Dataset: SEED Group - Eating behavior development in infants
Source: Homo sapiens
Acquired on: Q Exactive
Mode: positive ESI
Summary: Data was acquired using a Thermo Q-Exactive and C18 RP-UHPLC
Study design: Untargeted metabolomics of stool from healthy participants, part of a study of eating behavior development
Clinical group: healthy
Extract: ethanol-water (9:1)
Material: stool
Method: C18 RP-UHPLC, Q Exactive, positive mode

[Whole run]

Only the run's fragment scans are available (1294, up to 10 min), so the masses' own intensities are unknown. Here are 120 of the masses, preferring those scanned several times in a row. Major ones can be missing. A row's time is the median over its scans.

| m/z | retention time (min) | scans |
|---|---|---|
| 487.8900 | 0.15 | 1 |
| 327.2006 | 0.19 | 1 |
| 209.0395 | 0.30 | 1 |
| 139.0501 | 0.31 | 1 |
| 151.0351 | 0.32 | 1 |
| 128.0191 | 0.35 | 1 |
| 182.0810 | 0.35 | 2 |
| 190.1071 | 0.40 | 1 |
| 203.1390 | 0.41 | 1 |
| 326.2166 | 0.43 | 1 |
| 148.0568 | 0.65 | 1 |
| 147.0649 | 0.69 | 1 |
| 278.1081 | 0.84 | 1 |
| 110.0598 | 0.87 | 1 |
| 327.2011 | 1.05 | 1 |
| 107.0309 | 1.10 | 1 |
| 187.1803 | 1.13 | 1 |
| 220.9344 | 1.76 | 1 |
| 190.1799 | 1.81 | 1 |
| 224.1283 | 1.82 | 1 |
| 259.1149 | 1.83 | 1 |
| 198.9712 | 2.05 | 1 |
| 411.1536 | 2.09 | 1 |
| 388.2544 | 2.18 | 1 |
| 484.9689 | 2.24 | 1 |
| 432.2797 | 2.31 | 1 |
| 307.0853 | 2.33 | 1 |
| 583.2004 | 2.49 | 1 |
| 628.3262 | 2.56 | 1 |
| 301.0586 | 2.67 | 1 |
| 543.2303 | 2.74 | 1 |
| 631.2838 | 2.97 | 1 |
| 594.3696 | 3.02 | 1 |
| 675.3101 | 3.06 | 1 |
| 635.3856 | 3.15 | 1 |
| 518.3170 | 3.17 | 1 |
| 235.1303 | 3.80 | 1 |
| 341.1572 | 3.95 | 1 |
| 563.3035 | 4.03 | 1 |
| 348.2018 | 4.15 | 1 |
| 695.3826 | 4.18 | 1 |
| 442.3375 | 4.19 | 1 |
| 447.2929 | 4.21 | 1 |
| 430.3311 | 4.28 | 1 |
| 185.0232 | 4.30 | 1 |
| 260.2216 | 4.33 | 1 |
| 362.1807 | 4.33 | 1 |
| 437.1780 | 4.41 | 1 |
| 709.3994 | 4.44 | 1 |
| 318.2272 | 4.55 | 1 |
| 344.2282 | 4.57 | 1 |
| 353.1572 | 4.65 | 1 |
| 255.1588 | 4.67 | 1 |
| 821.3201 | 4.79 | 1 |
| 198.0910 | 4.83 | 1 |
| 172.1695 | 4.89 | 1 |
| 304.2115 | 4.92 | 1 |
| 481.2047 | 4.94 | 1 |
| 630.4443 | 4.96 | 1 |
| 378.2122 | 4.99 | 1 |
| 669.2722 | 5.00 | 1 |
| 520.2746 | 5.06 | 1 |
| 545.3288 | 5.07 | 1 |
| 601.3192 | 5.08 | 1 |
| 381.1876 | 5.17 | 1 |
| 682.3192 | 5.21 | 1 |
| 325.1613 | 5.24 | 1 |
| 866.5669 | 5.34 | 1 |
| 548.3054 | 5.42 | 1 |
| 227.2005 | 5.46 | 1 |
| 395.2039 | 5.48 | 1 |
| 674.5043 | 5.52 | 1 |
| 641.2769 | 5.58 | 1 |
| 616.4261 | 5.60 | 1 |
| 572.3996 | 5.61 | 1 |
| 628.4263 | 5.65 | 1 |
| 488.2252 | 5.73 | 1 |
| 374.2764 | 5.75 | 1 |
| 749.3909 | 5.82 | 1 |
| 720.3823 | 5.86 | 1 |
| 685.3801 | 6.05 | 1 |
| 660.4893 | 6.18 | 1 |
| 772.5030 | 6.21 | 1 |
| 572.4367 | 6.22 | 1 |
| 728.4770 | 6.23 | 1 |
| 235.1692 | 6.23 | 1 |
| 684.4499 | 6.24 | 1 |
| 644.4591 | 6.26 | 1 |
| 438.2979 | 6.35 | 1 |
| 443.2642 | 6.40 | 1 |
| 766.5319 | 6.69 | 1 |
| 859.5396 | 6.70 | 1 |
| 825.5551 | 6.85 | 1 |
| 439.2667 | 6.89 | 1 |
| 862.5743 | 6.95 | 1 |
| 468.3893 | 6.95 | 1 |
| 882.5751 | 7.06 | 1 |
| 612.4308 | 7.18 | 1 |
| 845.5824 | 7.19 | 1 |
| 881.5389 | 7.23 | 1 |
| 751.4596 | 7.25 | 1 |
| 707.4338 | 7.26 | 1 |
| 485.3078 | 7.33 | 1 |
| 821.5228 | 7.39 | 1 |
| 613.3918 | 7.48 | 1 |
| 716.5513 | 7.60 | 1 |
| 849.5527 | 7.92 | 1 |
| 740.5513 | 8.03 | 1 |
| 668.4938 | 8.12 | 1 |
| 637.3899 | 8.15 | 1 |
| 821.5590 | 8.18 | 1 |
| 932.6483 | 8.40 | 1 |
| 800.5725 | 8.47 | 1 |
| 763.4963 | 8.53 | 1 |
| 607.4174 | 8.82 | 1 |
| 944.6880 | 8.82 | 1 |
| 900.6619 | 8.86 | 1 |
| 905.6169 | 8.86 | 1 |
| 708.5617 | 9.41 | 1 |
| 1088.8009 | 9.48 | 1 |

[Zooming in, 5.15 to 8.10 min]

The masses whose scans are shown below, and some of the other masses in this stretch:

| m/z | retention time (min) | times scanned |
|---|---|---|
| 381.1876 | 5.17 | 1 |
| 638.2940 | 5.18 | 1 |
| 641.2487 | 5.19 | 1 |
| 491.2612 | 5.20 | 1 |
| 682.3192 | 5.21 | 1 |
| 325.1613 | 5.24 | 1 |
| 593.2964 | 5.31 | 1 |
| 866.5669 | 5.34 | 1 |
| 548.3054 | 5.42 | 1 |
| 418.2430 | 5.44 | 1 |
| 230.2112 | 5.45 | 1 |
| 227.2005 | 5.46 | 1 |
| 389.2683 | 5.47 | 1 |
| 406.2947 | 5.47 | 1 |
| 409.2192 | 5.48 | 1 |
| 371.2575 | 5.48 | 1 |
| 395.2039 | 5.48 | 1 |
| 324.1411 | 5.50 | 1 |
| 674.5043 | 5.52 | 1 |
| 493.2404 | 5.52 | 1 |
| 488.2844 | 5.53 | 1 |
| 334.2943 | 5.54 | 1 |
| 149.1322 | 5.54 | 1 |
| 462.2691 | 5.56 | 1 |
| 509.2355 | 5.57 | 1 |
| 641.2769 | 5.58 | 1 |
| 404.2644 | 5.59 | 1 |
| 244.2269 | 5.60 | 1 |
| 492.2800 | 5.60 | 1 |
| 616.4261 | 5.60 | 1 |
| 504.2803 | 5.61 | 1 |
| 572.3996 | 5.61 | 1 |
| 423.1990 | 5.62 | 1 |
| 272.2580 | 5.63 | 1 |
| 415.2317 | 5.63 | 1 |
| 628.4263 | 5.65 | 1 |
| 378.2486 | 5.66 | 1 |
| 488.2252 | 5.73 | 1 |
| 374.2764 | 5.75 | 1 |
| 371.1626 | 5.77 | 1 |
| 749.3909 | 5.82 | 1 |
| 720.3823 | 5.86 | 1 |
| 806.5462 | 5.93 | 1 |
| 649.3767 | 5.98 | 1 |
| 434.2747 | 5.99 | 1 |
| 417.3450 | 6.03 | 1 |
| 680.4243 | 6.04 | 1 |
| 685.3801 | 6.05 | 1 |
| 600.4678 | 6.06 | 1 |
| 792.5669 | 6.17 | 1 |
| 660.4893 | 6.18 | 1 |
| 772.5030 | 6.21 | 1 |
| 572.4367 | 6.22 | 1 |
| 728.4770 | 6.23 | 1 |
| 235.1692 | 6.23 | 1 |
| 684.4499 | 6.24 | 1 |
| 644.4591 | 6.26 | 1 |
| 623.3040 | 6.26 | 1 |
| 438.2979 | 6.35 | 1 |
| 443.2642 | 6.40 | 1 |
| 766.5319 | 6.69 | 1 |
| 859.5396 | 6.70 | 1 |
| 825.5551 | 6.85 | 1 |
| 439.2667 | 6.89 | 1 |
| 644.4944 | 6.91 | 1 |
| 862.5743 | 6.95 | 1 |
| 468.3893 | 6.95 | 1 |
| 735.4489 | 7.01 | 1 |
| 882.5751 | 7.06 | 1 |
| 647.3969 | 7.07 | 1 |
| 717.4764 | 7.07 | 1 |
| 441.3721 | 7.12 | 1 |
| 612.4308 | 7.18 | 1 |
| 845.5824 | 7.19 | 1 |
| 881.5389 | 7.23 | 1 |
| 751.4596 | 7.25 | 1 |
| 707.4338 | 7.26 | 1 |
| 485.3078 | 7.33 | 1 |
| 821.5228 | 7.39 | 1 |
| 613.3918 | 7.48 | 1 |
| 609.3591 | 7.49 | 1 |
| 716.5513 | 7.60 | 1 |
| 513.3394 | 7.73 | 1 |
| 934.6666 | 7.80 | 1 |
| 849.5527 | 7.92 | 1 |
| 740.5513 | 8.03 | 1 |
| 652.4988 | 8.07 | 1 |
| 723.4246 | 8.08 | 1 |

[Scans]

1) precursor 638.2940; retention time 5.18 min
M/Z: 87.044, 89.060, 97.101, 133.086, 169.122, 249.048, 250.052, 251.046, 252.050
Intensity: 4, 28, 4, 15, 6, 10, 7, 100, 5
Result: Low-mass fragments fit 169.122 C10H17O2+, 89.060 C4H9O2+. Possible markers: 89.060 (polyethylene glycol unit).

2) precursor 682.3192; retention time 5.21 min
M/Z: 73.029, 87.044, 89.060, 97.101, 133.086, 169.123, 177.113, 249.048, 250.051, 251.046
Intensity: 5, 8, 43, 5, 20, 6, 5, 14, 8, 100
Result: Candidate ion formulas, none certain: C30H53NO14P+ 0.24. Low-mass fragments fit 169.123 C10H17O2+, 97.101 C7H13+, 89.060 C4H9O2+, 87.044 C4H7O2+, 73.029 C3H5O2+. Possible markers: 89.060 (polyethylene glycol unit).

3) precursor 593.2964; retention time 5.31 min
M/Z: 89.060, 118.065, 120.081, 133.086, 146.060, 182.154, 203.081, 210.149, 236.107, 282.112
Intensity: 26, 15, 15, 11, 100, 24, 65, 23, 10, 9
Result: Best ion formula, uncertain: C32H41N4O7+.
Peak assignments:
  118.065: C8H8N+
  120.081: C8H10N+
  146.060: C9H8NO+
  182.154: C11H20NO+
  203.081: C11H11N2O2+
  210.149: C12H20NO2+
  236.107: C16H14NO+
  282.112: C17H16NO3+

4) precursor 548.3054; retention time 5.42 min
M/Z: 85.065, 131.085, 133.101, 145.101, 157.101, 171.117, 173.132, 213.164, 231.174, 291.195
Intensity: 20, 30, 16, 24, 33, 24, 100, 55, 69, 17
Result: Likely formula C26H42O11 ([M+NH4]+, ion C26H46NO11+).
Peak assignments:
  85.065: C5H9O+
  131.085: C10H11+
  145.101: C11H13+
  157.101: C12H13+
  171.117: C13H15+
  173.132: C13H17+
  213.164: C16H21+
  231.174: C16H23O+
  291.195: C18H27O3+

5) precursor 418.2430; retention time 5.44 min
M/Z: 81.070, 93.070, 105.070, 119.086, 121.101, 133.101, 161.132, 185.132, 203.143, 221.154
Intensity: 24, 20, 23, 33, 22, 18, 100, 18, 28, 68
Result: Likely formula C20H32O8 ([M+NH4]+, ion C20H36NO8+).
Peak assignments:
  81.070: C6H9+
  93.070: C7H9+
  105.070: C8H9+
  119.086: C9H11+
  121.101: C9H13+
  161.132: C12H17+
  185.132: C14H17+
  203.143: C14H19O+
  221.154: C14H21O2+

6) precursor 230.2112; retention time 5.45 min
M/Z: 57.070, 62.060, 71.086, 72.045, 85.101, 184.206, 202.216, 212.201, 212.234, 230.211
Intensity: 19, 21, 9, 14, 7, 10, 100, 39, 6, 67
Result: Likely formula C13H27NO2 ([M+H]+, ion C13H28NO2+).
Peak assignments:
  57.070: C4H9+
  62.060: C2H8NO+
  71.086: C5H11+
  72.045: C3H6NO+
  85.101: C6H13+
  184.206: C12H26N+ (CH2O2 lost)
  202.216: C12H28NO+ (CO lost)
  212.201: C13H26NO+ (H2O lost)
  230.211: precursor

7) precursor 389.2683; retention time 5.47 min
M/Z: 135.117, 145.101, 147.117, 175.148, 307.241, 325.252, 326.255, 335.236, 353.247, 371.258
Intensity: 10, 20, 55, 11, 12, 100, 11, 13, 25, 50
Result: The ion is C24H37O4+. Class: Steroids and steroid derivatives.
Peak assignments:
  135.117: C10H15+
  145.101: C11H13+
  147.117: C11H15+
  175.148: C13H19+
  307.241: C23H31+
  325.252: C23H33O+ (CH2O2 + H2O lost)
  335.236: C24H31O+ (3 H2O lost)
  353.247: C24H33O2+ (2 H2O lost)
  371.258: C24H35O3+ (H2O lost)

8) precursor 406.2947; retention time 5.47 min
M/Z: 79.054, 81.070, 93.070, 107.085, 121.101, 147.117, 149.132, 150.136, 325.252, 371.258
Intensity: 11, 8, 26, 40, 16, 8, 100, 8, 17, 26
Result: The ion is C24H40NO4+.
Peak assignments:
  79.054: C6H7+
  81.070: C6H9+
  93.070: C7H9+
  107.085: C8H11+
  121.101: C9H13+
  147.117: C11H15+
  149.132: C11H17+
  325.252: C23H33O+
  371.258: C24H35O3+ (H2O + NH3 lost)

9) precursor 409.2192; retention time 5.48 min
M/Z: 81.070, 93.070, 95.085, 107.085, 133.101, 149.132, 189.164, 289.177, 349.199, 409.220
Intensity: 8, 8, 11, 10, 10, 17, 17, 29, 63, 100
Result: Likely formula C20H34O7 ([M+Na]+, ion C20H34NaO7+).
Peak assignments:
  81.070: C6H9+
  93.070: C7H9+
  95.085: C7H11+
  107.085: C8H11+
  149.132: C11H17+
  189.164: C14H21+
  289.177: C16H26NaO3+
  349.199: C18H30NaO5+ (C2H4O2 lost)
  409.220: precursor

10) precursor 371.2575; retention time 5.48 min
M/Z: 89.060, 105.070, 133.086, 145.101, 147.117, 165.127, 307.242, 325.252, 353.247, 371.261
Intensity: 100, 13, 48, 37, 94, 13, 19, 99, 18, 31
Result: The ion is C24H35O3+.
Possible structures for C24H36O4 [M+H-H2O]+ (probability):
  3,12-Diketocholanic acid, CC(CCC(=O)O)C1CCC2C3CCC4CC(=O)CCC4(C)C3CC(=O)C12C: 26%
  not listed: 74%
Peak assignments:
  105.070: C8H9+
  145.101: C11H13+
  147.117: C11H15+
  165.127: C11H17O+
  307.242: C23H31+ (CH2O2 + H2O lost)
  325.252: C23H33O+ (CH2O2 lost)
  353.247: C24H33O2+ (H2O lost)
  371.261: precursor

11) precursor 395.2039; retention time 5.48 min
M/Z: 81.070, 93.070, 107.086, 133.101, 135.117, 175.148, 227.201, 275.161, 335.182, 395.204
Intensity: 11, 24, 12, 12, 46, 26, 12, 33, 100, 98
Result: Likely formula C19H32O7 ([M+Na]+, ion C19H32NaO7+).
Peak assignments:
  81.070: C6H9+
  93.070: C7H9+
  107.086: C8H11+
  135.117: C10H15+
  175.148: C13H19+
  227.201: C14H27O2+
  275.161: C15H24NaO3+
  335.182: C17H28NaO5+ (C2H4O2 lost)
  395.204: precursor

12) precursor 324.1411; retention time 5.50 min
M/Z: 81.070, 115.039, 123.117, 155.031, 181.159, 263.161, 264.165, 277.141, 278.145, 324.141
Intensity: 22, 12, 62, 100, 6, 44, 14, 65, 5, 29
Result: Likely formula C14H23NO6 ([M+Na]+, ion C14H23NNaO6+). Class: Fatty Acyls.
Peak assignments:
  81.070: C6H9+
  115.039: C5H7O3+
  123.117: C9H15+
  155.031: C5H8NaO4+
  181.159: C12H21O+
  324.141: precursor

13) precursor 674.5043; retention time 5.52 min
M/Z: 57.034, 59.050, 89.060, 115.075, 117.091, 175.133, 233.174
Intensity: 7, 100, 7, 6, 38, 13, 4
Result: C33H68O12, seen as [M+NH4]+; assigned to PPG (11), CC(O)COC(C)COC(C)COC(C)COC(C)COC(C)COC(C)COC(C)COC(C)COC(C)COC(C)CO. Class: Organooxygen compounds.
Possible structures for C33H68O12 [M+NH4]+ (probability):
  PPG (11), CC(O)COC(C)COC(C)COC(C)COC(C)COC(C)COC(C)COC(C)COC(C)COC(C)COC(C)CO: 94%
  not listed: 6%
Peak assignments:
  57.034: C3H5O+
  59.050: C3H7O+
  89.060: C4H9O2+ (*COC(C)CO)
  115.075: C6H11O2+
  117.091: C6H13O2+
  175.133: C9H19O3+
  233.174: C12H25O4+

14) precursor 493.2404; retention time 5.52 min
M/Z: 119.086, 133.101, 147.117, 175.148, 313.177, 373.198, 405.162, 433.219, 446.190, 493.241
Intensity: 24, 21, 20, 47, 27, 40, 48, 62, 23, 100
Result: Likely formula C24H38O9 ([M+Na]+, ion C24H38NaO9+).
Peak assignments:
  119.086: C9H11+
  147.117: C11H15+
  175.148: C13H19+
  313.177: C18H26NaO3+
  373.198: C20H30NaO5+
  433.219: C22H34NaO7+ (C2H4O2 lost)
  493.241: precursor

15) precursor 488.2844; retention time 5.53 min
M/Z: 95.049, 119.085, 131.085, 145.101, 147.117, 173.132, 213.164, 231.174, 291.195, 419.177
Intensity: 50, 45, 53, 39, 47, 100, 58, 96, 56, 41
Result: Appears at about the same time as scan 14, and the two masses fit one molecule, C24H38O9, as [M+Na]+ there and [M+NH4]+ here. That would make the ion C24H42NO9+.
Peak assignments:
  95.049: C6H7O+
  119.085: C9H11+
  131.085: C10H11+
  145.101: C11H13+
  147.117: C11H15+
  173.132: C13H17+
  213.164: C16H21+
  231.174: C16H23O+
  291.195: C18H27O3+

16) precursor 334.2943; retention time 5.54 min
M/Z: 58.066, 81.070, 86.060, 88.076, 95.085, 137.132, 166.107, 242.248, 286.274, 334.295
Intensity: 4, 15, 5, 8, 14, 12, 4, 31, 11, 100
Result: Best ion formula, uncertain: C18H40NO4+.
Peak assignments:
  58.066: C3H8N+
  81.070: C6H9+
  86.060: C4H8NO+
  88.076: C4H10NO+
  95.085: C7H11+
  137.132: C10H17+
  166.107: C6H16NO4+
  242.248: C15H32NO+ (C3H8O3 lost)
  286.274: C17H36NO2+ (CH4O2 lost)
  334.295: precursor

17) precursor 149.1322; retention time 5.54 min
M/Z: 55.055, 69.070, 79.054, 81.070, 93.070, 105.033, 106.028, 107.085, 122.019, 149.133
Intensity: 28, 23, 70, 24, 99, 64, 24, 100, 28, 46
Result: The ion is C11H17+.
Peak assignments:
  55.055: C4H7+ (C7H10 lost)
  69.070: C5H9+ (C6H8 lost)
  79.054: C6H7+ (C5H10 lost)
  81.070: C6H9+ (C5H8 lost)
  93.070: C7H9+ (C4H8 lost)
  107.085: C8H11+ (C3H6 lost)
  149.133: precursor

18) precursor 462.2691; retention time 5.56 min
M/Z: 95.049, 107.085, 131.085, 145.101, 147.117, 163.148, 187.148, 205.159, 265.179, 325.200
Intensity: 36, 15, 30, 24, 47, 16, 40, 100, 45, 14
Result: Likely formula C22H36O9 ([M+NH4]+, ion C22H40NO9+). Class: Carboxylic acids and derivatives.
Peak assignments:
  95.049: C6H7O+
  107.085: C8H11+
  131.085: C10H11+
  145.101: C11H13+
  147.117: C11H15+
  163.148: C12H19+
  187.148: C14H19+
  205.159: C14H21O+
  265.179: C16H25O3+
  325.200: C18H29O5+

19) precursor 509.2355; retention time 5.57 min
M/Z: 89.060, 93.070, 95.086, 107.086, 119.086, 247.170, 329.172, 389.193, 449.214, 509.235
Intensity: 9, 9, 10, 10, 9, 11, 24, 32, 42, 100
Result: Likely formula C24H38O10 ([M+Na]+, ion C24H38NaO10+).
Peak assignments:
  89.060: C4H9O2+
  93.070: C7H9+
  95.086: C7H11+
  107.086: C8H11+
  119.086: C9H11+
  247.170: C16H23O2+
  329.172: C18H26NaO4+
  389.193: C20H30NaO6+
  449.214: C22H34NaO8+ (C2H4O2 lost)
  509.235: precursor

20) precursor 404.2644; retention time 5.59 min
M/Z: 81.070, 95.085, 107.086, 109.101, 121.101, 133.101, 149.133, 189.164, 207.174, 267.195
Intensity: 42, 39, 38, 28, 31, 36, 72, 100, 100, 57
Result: Likely formula C20H34O7 ([M+NH4]+, ion C20H38NO7+).
Peak assignments:
  81.070: C6H9+
  95.085: C7H11+
  107.086: C8H11+
  109.101: C8H13+
  121.101: C9H13+
  149.133: C11H17+
  189.164: C14H21+
  207.174: C14H23O+
  267.195: C16H27O3+

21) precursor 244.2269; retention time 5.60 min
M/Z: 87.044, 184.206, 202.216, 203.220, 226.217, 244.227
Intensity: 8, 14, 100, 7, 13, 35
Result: Likely formula C14H29NO2 ([M+H]+, ion C14H30NO2+). Class: Carboxylic acids and derivatives.
Possible structures for C14H29NO2 [M+H]+ (probability):
  CCCCCCCCCCN(CCO)C(C)=O (in silico): 21%
  not listed: 79%
Peak assignments:
  87.044: C4H7O2+
  184.206: C12H26N+ (C2H4O2 lost)
  202.216: C12H28NO+ (C2H2O lost)
  226.217: C14H28NO+ (H2O lost)
  244.227: precursor

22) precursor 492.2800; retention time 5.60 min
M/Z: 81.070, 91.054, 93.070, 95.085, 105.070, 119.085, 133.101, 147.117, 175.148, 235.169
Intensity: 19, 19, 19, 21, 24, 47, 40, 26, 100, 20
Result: Likely formula C23H38O10 ([M+NH4]+, ion C23H42NO10+). Class: Carboxylic acids and derivatives.
Peak assignments:
  81.070: C6H9+
  91.054: C7H7+
  93.070: C7H9+
  95.085: C7H11+
  105.070: C8H9+
  119.085: C9H11+
  147.117: C11H15+
  175.148: C13H19+
  235.169: C15H23O2+

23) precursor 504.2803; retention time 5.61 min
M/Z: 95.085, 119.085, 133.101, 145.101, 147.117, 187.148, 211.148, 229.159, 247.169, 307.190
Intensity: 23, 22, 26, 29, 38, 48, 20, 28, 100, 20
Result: Appears at about the same time as scan 19, and together they fit one molecule, C24H38O10, as [M+Na]+ there and [M+NH4]+ here. So this ion is probably C24H42NO10+.
Peak assignments:
  95.085: C7H11+
  119.085: C9H11+
  145.101: C11H13+
  147.117: C11H15+
  187.148: C14H19+
  211.148: C16H19+
  229.159: C16H21O+
  247.169: C16H23O2+
  307.190: C18H27O4+

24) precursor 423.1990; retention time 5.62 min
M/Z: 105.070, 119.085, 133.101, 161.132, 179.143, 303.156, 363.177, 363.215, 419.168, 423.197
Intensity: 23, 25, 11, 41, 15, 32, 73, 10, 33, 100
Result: Likely formula C20H32O8 ([M+Na]+, ion C20H32NaO8+).
Peak assignments:
  105.070: C8H9+
  119.085: C9H11+
  161.132: C12H17+
  179.143: C12H19O+
  303.156: C16H24NaO4+
  363.177: C18H28NaO6+ (C2H4O2 lost)
  423.197: precursor

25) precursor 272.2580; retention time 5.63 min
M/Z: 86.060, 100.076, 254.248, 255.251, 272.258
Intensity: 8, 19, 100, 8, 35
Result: Likely formula C16H33NO2 ([M+H]+, ion C16H34NO2+).
Possible structures for C16H33NO2 [M+H]+ (probability):
  CCCCCCCCCCCCN1CCOC(O)C1 (in silico): 11%
  not listed: 89%
Peak assignments:
  86.060: C4H8NO+
  100.076: C5H10NO+
  254.248: C16H32NO+ (H2O lost)
  272.258: precursor

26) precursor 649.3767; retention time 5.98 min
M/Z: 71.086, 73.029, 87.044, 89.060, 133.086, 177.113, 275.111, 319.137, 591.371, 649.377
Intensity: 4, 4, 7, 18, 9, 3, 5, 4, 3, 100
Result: Likely formula C30H58O13 ([M+Na]+, ion C30H58NaO13+).
Possible structures for C30H58O13 [M+Na]+ (probability):
  CCCCCCCCCC(=O)OCCOCCOCCOCCOCCOCCOCCOCCOCCOCC(=O)O: 49%
  not listed: 51%
Peak assignments:
  71.086: C5H11+
  73.029: C3H5O2+
  87.044: C4H7O2+
  89.060: C4H9O2+
  177.113: C8H17O4+
  275.111: C10H20NaO7+
  319.137: C12H24NaO8+
  591.371: C28H56NaO11+ (C2H2O2 lost)
  649.377: precursor

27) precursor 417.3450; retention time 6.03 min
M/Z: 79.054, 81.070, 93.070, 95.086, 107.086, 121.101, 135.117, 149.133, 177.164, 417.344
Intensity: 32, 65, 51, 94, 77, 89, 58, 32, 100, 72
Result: Best ion formula, uncertain: C24H46N2NaO2+. Another ion of the same compound would help confirm this.
Peak assignments:
  79.054: C6H7+
  81.070: C6H9+
  93.070: C7H9+
  95.086: C7H11+
  107.086: C8H11+
  121.101: C9H13+
  135.117: C10H15+
  149.133: C11H17+
  177.164: C13H21+
  417.344: precursor

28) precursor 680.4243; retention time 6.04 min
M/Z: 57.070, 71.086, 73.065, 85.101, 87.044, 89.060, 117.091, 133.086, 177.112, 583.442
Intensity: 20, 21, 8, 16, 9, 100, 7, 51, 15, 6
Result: [M+NH4]+ of C30H62O13S; a weak lead is CCCCCCCCCCCCOCCOCCOCCOCCOCCOCCOCCOCCOCCOS(=O)(=O)O or something close to it. Class: Organic sulfuric acids and derivatives.
Peak assignments:
  57.070: C4H9+
  71.086: C5H11+
  73.065: C4H9O+
  85.101: C6H13+
  87.044: C4H7O2+
  89.060: C4H9O2+
  117.091: C6H13O2+
  177.112: C8H17O4+
  583.442: C30H63O10+ (H3NO3S lost)

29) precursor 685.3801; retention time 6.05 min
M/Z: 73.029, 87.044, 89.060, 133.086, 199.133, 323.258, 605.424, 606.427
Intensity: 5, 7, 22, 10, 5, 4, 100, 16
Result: Elutes with scan 28, and the two masses fit one molecule, C30H62O13S, as [M+NH4]+ there and [M+Na]+ here. So this ion is probably C30H62NaO13S+.
Possible structures for C30H62O13S [M+Na]+ (probability):
  CCCCCCCCCCCCOCCOCCOCCOCCOCCOCCOCCOCCOCCOS(=O)(=O)O: 48%
  not listed: 52%
Peak assignments:
  73.029: C3H5O2+
  87.044: C4H7O2+
  89.060: C4H9O2+
  199.133: C11H19O3+
  323.258: C20H35O3+
  605.424: C30H62NaO10+ (SO3 lost)

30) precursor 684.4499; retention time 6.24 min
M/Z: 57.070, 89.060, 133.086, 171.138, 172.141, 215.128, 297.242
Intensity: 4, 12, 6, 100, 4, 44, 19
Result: The ion is C31H67NNaO13+. Another ion of the same compound would help confirm this.
Peak assignments:
  57.070: C4H9+
  89.060: C4H9O2+
  171.138: C10H19O2+
  215.128: C11H19O4+
  297.242: C18H33O3+

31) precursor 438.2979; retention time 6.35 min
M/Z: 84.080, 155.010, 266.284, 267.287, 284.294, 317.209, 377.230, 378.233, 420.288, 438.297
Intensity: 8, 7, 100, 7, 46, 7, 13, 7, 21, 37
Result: Probably LPE O-16:1, C21H44NO6P, as [M+H]+.
Peak assignments:
  155.010: C3H8O5P+
  266.284: C18H36N+
  284.294: C18H38NO+
  420.288: C21H43NO5P+ (H2O lost)
  438.297: precursor

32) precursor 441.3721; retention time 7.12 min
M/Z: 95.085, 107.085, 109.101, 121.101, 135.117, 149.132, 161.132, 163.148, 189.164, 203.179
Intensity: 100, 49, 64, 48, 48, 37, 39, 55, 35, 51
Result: The ion is C30H49O2+.
Peak assignments:
  95.085: C7H11+
  107.085: C8H11+
  109.101: C8H13+
  121.101: C9H13+
  135.117: C10H15+
  149.132: C11H17+
  161.132: C12H17+
  163.148: C12H19+
  189.164: C14H21+
  203.179: C15H23+

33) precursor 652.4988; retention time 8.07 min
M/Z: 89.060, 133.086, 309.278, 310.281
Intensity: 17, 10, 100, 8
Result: [M+NH4]+ of C34H66O10; a weak lead is CCCCCCCCC=CCCCCCCCC(=O)OCCOCCOCCOCCOCCOCCOCCOCCO or something close to it. Class: Fatty Acyls.
Peak assignments:
  309.278: C20H37O2+

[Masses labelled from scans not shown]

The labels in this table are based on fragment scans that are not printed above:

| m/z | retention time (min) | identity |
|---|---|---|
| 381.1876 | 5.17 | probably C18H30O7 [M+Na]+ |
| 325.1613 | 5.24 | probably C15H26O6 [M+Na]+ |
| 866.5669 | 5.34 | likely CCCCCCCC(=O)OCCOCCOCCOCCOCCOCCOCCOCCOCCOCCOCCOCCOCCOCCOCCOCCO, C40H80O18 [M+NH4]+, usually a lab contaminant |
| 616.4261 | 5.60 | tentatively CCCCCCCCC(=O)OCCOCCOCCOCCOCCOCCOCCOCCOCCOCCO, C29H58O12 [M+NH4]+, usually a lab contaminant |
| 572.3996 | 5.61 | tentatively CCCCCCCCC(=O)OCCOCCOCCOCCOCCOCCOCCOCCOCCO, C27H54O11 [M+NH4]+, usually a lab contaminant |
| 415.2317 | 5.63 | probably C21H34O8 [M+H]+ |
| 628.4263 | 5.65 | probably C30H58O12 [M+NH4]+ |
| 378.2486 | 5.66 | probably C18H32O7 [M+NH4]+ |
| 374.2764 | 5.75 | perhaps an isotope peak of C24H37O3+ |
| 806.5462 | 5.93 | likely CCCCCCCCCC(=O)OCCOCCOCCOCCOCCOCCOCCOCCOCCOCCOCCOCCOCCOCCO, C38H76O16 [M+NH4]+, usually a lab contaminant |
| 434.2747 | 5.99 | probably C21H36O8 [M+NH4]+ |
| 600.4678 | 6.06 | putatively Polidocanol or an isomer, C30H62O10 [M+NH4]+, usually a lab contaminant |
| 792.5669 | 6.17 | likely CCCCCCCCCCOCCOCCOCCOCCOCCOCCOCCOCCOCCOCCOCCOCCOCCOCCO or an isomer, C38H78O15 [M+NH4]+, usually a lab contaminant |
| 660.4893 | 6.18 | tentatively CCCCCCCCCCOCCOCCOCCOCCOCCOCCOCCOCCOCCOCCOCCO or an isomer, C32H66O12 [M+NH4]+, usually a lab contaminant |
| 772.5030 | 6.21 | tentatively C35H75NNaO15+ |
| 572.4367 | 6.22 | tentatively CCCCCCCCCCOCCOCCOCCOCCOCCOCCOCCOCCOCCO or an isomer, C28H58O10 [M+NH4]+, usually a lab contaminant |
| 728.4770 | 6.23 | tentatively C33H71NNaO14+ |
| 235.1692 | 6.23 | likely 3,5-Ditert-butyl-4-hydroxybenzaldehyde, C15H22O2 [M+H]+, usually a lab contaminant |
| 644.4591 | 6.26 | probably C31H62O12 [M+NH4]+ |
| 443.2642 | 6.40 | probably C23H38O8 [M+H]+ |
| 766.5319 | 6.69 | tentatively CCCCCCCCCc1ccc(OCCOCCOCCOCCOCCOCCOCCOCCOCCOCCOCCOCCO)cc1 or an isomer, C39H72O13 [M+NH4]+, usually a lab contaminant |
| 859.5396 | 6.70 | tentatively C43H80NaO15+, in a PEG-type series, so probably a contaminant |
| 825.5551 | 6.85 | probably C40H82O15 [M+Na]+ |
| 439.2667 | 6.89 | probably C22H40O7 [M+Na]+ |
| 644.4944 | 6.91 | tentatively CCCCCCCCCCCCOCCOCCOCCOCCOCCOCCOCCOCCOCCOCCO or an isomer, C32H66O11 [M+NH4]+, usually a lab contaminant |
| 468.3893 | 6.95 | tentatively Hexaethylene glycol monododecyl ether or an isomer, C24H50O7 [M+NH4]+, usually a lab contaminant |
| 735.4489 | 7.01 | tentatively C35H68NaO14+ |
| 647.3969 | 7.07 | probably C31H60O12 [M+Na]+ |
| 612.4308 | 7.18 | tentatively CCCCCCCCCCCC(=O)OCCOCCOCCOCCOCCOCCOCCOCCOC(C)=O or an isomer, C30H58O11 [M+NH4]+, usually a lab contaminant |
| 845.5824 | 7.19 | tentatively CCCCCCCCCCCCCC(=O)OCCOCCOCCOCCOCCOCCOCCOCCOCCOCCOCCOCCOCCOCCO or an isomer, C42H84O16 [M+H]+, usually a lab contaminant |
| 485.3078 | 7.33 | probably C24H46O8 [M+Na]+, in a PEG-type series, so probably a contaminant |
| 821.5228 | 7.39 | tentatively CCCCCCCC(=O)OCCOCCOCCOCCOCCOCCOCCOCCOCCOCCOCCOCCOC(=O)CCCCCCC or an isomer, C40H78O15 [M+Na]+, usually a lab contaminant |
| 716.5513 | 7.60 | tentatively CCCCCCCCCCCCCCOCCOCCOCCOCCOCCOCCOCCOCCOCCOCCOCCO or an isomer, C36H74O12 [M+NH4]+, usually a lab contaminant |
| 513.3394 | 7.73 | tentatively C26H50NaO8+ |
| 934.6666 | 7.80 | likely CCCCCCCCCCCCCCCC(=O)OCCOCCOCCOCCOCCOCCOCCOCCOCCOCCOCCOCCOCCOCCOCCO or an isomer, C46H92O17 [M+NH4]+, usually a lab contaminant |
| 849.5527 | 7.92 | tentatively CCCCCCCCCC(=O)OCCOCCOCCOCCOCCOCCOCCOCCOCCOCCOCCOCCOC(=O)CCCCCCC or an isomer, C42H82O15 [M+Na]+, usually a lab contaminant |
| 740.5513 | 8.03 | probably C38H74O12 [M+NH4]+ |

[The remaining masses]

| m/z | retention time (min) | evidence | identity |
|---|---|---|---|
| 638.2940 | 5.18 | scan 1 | unknown |
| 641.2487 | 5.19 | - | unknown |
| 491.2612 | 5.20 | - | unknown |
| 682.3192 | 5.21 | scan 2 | unknown |
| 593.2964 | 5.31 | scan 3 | tentatively C32H41N4O7+ |
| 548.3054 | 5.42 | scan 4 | probably C26H42O11 [M+NH4]+ |
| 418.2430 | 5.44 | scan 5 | probably C20H32O8 [M+NH4]+ |
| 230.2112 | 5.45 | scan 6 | probably C13H27NO2 [M+H]+ |
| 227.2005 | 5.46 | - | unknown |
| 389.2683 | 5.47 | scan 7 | C24H37O4+ |
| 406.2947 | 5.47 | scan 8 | C24H40NO4+ |
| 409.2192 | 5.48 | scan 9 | probably C20H34O7 [M+Na]+ |
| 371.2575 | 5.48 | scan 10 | C24H35O3+ |
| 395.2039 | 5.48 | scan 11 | probably C19H32O7 [M+Na]+ |
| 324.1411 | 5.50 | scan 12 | probably C14H23NO6 [M+Na]+ |
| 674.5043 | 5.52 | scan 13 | PPG (11), C33H68O12 [M+NH4]+, usually a lab contaminant |
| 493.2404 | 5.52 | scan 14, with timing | probably [M+Na]+ of the molecule that gives 488.2844 (C24H38O9) |
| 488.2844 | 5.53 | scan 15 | probably C24H38O9 [M+NH4]+ |
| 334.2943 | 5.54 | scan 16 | tentatively C18H40NO4+ |
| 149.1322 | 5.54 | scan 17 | C11H17+ |
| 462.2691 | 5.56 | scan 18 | probably C22H36O9 [M+NH4]+ |
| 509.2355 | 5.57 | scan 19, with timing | probably [M+Na]+ of the molecule that gives 504.2803 (C24H38O10) |
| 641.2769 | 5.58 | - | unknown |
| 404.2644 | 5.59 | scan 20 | probably C20H34O7 [M+NH4]+ |
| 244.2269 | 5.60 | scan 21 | probably C14H29NO2 [M+H]+ |
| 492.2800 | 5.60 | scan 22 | probably C23H38O10 [M+NH4]+ |
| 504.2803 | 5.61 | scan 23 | probably C24H38O10 [M+NH4]+ |
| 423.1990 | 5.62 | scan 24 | probably C20H32O8 [M+Na]+ |
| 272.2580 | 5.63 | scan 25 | probably C16H33NO2 [M+H]+ |
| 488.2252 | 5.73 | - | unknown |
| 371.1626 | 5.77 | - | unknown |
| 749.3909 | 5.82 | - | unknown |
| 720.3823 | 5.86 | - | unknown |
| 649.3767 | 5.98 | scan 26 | probably C30H58O13 [M+Na]+ |
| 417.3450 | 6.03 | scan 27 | tentatively C24H46N2NaO2+ |
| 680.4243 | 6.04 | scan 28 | tentatively CCCCCCCCCCCCOCCOCCOCCOCCOCCOCCOCCOCCOCCOS(=O)(=O)O or an isomer, C30H62O13S [M+NH4]+, usually a lab contaminant |
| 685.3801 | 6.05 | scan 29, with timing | probably [M+Na]+ of the molecule that gives 680.4243 (C30H62O13S), usually a lab contaminant |
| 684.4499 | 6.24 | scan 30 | probably C31H67NNaO13+ |
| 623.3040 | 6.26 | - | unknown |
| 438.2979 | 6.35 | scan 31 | likely LPE O-16:1, C21H44NO6P [M+H]+ |
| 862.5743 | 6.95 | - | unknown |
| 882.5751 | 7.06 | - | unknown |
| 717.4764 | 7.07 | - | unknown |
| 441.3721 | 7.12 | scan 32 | C30H49O2+ |
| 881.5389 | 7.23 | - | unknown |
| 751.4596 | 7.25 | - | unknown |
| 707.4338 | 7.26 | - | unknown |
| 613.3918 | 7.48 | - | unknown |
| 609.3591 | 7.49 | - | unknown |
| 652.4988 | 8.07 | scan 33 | tentatively CCCCCCCCC=CCCCCCCCC(=O)OCCOCCOCCOCCOCCOCCOCCOCCO or an isomer, C34H66O10 [M+NH4]+, usually a lab contaminant |
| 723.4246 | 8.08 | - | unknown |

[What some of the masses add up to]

- At 5.53 min, 2 masses probably come from one molecule, C24H38O9: 488.2844 [M+NH4]+ and 493.2404 [M+Na]+.
- At 5.61 min, 2 masses probably come from one molecule, C24H38O10: 504.2803 [M+NH4]+ and 509.2355 [M+Na]+.
- At 6.04 min, 2 masses probably come from one molecule, tentatively CCCCCCCCCCCCOCCOCCOCCOCCOCCOCCOCCOCCOCCOS(=O)(=O)O or an isomer (C30H62O13S), usually a lab contaminant: 680.4243 [M+NH4]+ and 685.3801 [M+Na]+.